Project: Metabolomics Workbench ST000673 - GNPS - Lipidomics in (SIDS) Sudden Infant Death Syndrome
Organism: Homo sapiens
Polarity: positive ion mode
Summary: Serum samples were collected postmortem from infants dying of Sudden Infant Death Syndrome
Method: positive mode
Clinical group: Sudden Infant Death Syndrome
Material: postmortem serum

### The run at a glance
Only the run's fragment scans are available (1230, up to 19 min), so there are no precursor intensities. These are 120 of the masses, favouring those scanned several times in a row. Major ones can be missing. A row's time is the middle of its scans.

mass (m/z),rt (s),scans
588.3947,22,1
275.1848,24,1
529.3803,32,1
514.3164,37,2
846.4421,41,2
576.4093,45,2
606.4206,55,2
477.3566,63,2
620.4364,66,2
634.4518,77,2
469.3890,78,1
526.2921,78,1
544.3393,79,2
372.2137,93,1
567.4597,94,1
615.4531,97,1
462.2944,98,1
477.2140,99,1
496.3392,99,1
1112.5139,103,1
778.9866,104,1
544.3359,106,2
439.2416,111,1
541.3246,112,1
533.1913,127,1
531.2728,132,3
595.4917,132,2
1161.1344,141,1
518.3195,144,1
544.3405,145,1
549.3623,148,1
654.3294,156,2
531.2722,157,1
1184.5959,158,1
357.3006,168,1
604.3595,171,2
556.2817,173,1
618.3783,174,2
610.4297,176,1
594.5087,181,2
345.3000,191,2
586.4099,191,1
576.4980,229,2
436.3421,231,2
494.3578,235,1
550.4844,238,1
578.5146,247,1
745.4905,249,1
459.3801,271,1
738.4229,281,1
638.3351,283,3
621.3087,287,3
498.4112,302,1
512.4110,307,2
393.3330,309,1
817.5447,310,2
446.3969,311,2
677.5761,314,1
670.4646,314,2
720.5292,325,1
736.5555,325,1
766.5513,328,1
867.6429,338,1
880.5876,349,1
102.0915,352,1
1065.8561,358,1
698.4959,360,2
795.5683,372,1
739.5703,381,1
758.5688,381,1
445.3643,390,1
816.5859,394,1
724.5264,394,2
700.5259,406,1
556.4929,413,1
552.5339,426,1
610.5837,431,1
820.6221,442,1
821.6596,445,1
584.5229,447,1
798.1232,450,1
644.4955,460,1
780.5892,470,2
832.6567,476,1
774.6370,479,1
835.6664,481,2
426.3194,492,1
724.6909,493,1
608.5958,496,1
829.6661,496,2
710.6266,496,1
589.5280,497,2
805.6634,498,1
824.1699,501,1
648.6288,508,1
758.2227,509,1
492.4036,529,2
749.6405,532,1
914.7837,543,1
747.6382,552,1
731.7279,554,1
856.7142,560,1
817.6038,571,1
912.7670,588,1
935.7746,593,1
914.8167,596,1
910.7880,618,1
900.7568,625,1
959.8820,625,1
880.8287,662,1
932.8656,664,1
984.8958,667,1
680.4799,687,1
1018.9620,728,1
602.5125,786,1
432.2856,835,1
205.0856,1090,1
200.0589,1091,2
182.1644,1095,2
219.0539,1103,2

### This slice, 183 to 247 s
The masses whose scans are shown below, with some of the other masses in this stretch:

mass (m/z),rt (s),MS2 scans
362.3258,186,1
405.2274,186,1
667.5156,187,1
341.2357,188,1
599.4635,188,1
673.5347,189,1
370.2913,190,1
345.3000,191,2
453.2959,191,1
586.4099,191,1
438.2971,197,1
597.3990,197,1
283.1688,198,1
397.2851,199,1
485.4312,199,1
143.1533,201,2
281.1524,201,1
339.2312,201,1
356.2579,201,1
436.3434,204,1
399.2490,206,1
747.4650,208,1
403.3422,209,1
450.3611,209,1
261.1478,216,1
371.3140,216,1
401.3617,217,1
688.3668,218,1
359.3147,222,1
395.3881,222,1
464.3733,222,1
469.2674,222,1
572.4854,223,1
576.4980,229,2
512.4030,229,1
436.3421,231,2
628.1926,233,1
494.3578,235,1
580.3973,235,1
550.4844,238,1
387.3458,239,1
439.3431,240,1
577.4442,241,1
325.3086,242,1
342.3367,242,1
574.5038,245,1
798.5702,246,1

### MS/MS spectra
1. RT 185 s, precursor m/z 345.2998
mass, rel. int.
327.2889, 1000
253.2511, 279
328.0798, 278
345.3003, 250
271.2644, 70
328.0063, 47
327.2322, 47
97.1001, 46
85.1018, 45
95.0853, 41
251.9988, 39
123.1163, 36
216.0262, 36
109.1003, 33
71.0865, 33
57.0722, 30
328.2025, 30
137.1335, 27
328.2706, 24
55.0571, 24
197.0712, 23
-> Tentatively the lipid MG 17:0 (C20H40O4, [M+H]+).
Peaks: 345.3003 C20H41O4+ (precursor); 327.2889 C20H39O3+ (H2O lost); 271.2644 C17H35O2+ (C3H6O2 lost); 253.2511 C17H33O+ (C3H8O3 lost); 95.0853 C7H11+; 85.1018 C6H13+

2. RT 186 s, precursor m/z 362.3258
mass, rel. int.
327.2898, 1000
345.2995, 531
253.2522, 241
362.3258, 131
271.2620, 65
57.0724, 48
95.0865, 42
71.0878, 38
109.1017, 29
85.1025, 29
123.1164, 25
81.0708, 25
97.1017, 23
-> Elutes with scan 1, and together they fit one molecule, C20H40O4, as [M+H]+ there and [M+NH4]+ here. Probably MG 17:0, C20H40O4, as [M+NH4]+.
Peaks: 362.3258 C20H44NO4+ (precursor); 345.2995 C20H41O4+ (NH3 lost); 327.2898 C20H39O3+ (H2O + NH3 lost); 271.2620 C17H35O2+ (C3H9NO2 lost); 253.2522 C17H33O+; 95.0865 C7H11+

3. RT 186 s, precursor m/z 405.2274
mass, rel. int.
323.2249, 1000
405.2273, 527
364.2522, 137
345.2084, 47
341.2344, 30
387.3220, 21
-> Formula candidates: C24H29N4O2+ 0.17.

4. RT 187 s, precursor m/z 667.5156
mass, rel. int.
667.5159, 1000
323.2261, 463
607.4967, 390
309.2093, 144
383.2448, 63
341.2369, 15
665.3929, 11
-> Neutral losses: C2H4O2 to 607.4967. Formula candidates: C38H72N2O5P+ 0.10.

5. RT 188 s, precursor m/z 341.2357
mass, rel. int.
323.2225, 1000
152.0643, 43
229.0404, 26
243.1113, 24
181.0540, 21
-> Probably not a sample metabolite as such: calcium adduct ion, CaC18H37O3+.

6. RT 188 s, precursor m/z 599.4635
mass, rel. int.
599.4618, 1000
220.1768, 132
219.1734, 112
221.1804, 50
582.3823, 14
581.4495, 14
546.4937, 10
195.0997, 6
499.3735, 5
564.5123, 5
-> Best ion formula, uncertain: C36H64NaO5+. Another ion of the same compound would help confirm this.

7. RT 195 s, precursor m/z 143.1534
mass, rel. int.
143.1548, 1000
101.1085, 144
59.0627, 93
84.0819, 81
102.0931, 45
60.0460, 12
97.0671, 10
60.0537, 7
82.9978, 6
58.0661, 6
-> Best ion formula, uncertain: C8H19N2+. This spectrum alone may not be enough to confirm it.

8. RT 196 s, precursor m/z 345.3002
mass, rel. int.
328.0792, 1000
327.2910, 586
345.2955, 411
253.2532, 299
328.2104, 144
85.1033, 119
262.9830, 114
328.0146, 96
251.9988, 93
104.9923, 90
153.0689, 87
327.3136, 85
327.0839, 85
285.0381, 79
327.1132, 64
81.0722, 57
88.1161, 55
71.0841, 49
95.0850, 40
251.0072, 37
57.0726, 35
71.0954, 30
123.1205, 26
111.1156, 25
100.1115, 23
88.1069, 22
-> Comes out with scan 2, and the two masses fit one molecule, C20H40O4, as [M+NH4]+ there and [M+H]+ here. The ion is then C20H41O4+.

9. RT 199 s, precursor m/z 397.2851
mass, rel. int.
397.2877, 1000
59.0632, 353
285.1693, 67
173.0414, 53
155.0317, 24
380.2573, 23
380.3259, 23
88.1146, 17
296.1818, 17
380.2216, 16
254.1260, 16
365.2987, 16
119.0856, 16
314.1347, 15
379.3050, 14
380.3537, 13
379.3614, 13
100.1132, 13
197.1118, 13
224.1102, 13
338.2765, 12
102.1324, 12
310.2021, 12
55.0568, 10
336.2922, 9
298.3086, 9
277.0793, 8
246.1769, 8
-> Best ion formula, uncertain: C25H37N2O2+. Another ion of the same compound would help confirm this.

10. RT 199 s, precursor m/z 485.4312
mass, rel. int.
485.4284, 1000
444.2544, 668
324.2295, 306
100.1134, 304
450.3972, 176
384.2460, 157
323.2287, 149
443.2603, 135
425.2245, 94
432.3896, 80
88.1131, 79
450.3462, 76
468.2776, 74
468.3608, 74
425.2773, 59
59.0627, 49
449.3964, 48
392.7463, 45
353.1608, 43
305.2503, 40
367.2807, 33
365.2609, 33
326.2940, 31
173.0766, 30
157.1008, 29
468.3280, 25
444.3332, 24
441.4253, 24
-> Neutral losses: H2O + NH3 to 450.3972. Low-mass fragments fit 88.1131 C5H14N+.

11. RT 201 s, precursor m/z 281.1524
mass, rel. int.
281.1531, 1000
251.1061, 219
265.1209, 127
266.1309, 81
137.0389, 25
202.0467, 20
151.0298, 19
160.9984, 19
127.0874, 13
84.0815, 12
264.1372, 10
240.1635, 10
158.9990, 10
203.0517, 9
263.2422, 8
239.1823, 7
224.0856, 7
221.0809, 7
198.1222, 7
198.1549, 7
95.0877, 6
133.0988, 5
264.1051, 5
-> Formula candidates: C19H21O2+ 0.84; C14H22ClN4+ 0.12. Top candidate: [M+H]+ of C19H20O2. If C19H21O2+: assigned product ions: 265.1209 C18H17O2+, 251.1061 C17H15O2+.

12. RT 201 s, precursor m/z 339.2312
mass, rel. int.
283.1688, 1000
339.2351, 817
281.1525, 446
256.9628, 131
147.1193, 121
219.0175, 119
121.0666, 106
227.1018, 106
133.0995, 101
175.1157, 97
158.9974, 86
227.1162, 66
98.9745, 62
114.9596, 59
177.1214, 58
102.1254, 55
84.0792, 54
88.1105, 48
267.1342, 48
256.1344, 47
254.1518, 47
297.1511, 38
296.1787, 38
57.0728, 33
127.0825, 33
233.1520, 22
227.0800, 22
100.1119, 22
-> The ion is C23H31O2+. Another ion of the same compound would help confirm this.
Peaks: 339.2351 C23H31O2+ (precursor); 283.1688 C19H23O2+ (C4H8 lost); 281.1525 C19H21O2+ (C4H10 lost)

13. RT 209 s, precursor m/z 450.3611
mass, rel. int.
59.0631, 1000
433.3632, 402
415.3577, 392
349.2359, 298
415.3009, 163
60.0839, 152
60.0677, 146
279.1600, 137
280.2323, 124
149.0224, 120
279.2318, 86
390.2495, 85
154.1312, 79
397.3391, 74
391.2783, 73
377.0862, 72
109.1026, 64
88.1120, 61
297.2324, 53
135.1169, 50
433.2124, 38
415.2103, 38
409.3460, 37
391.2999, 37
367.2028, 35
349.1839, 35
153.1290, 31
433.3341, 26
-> Low-mass fragments fit 135.1169 C10H15+, 88.1120 C5H14N+.

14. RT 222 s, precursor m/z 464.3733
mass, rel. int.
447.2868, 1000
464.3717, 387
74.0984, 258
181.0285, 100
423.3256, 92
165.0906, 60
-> Best ion formula, uncertain: C28H50NO4+. This scan alone may not settle the call. Some main peaks are unassigned, so the spectrum may be mixed.

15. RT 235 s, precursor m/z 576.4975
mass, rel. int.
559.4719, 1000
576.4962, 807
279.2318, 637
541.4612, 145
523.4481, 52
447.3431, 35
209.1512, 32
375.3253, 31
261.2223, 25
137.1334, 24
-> Ion C36H66NO4+, likely [M+NH4]+ of C36H62O4; structure open. Class: Fatty Acyls.
Peaks: 576.4962 C36H66NO4+ (precursor); 559.4719 C36H63O4+ (NH3 lost); 541.4612 C36H61O3+ (H2O + NH3 lost); 523.4481 C36H59O2+ (2 H2O + NH3 lost); 279.2318 C18H31O2+

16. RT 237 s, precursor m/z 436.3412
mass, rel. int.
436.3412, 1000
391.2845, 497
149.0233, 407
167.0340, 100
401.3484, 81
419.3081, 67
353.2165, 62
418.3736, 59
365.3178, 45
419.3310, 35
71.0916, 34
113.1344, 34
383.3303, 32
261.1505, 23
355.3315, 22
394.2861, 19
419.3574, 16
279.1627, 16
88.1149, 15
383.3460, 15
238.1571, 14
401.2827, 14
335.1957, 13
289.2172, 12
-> The ion is C26H46NO4+. This scan alone may not settle the call.
Peaks: 436.3412 C26H46NO4+ (precursor); 391.2845 C24H39O4+ (C2H7N lost); 167.0340 C8H7O4+; 149.0233 C8H5O3+
Candidates for C26H42O4 [M+NH4]+, with the chance of each: Diisononyl phthalate, CC(C)CCCCCCOC(=O)c1ccccc1C(=O)OCCCCCCC(C)C (0.23); Octyl decyl phthalate, CCCCCCCCCCOC(=O)c1ccccc1C(=O)OCCCCCCCC (0.06); Dinonyl phthalate, CCCCCCCCCOC(=O)c1ccccc1C(=O)OCCCCCCCCC (0.06); 2-(15-methylheptadecoxycarbonyl)benzoic acid, CCC(C)CCCCCCCCCCCCCCOC(=O)c1ccccc1C(=O)O (0.03); 2-(2-methylheptadecan-4-yloxycarbonyl)benzoic acid, CCCCCCCCCCCCCC(CC(C)C)OC(=O)c1ccccc1C(=O)O (0.03); none of these (0.59)

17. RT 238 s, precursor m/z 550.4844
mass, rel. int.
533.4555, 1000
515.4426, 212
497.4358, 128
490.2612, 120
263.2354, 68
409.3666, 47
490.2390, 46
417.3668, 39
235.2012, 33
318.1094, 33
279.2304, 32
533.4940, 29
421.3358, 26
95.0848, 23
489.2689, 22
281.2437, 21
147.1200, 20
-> Ion C34H64NO4+, likely [M+NH4]+ of C34H60O4; structure open. Class: Fatty Acyls.
Peaks: 533.4555 C34H61O4+ (NH3 lost); 497.4358 C34H57O2+ (2 H2O + NH3 lost); 409.3666 C26H49O3+; 263.2354 C18H31O+

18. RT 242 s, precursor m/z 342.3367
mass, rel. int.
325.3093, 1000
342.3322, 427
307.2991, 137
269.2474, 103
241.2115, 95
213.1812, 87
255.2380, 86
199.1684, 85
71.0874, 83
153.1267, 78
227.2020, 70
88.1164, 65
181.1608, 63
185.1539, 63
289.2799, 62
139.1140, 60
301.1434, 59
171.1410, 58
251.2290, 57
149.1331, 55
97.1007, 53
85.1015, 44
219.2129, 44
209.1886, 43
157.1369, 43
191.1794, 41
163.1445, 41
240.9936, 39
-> The ion is C21H44NO2+.
Peaks: 325.3093 C21H41O2+ (NH3 lost); 307.2991 C21H39O+ (H2O + NH3 lost); 269.2474 C17H33O2+ (C4H11N lost); 227.2020 C14H27O2+; 199.1684 C12H23O2+; 185.1539 C11H21O2+; 153.1267 C10H17O+; 149.1331 C11H17+; 97.1007 C7H13+; 85.1015 C6H13+
Candidates for C21H40O2 [M+NH4]+, with the chance of each: 10-[(1R,2S)-2-octylcyclopropyl]decanoic acid, CCCCCCCCC1CC1CCCCCCCCCC(=O)O (0.10); none of these (0.90)

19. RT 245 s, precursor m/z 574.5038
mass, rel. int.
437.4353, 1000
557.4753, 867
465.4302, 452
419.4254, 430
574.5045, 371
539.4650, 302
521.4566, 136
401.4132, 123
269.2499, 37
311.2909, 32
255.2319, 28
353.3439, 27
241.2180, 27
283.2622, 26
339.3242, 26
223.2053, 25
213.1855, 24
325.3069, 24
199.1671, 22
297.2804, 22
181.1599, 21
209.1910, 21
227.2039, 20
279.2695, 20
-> Ion C33H68NO6+, likely [M+NH4]+ of C33H64O6; structure open.
Peaks: 574.5045 C33H68NO6+ (precursor); 557.4753 C33H65O6+ (NH3 lost); 539.4650 C33H63O5+ (H2O + NH3 lost); 521.4566 C33H61O4+ (2 H2O + NH3 lost); 465.4302 C30H57O3+; 437.4353 C29H57O2+

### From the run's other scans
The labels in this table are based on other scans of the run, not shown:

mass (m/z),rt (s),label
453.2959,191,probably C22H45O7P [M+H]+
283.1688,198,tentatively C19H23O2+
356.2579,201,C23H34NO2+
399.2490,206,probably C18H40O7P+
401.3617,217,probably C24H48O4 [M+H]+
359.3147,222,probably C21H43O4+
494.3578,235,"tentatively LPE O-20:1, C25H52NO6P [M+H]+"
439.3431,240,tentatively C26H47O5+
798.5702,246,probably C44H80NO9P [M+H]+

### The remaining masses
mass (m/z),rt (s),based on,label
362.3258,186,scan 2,"likely MG 17:0, C20H40O4 [M+NH4]+"
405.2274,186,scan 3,unknown
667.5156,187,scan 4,unknown
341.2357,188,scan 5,probably a calcium adduct ion
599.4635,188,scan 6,tentatively C36H64NaO5+
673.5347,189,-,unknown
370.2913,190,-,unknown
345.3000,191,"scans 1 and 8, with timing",probably [M+H]+ of the molecule that gives 362.3258 (likely MG 17:0)
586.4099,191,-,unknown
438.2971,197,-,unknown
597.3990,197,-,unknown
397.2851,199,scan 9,tentatively C25H37N2O2+
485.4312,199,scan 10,unknown
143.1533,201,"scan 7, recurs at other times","tentatively C8H19N2+ (perhaps background, or a peak's tail)"
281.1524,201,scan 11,unknown
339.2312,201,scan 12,probably C23H31O2+
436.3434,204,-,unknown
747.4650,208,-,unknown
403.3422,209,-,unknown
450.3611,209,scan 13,unknown
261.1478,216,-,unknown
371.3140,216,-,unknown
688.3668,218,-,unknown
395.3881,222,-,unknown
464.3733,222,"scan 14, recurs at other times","tentatively C28H50NO4+ (the spectrum may be mixed) (perhaps background, or a peak's tail)"
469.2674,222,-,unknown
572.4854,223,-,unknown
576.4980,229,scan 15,probably C36H62O4 [M+NH4]+
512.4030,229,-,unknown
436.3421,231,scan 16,probably C26H46NO4+
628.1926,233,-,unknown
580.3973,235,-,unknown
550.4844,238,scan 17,probably C34H60O4 [M+NH4]+
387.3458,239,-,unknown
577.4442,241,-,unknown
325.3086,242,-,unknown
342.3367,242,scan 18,C21H44NO2+
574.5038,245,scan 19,probably C33H64O6 [M+NH4]+

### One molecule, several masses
- At 186 s, 2 masses probably come from one molecule, likely MG 17:0 (C20H40O4): 362.3258 [M+NH4]+ and 345.3000 [M+H]+.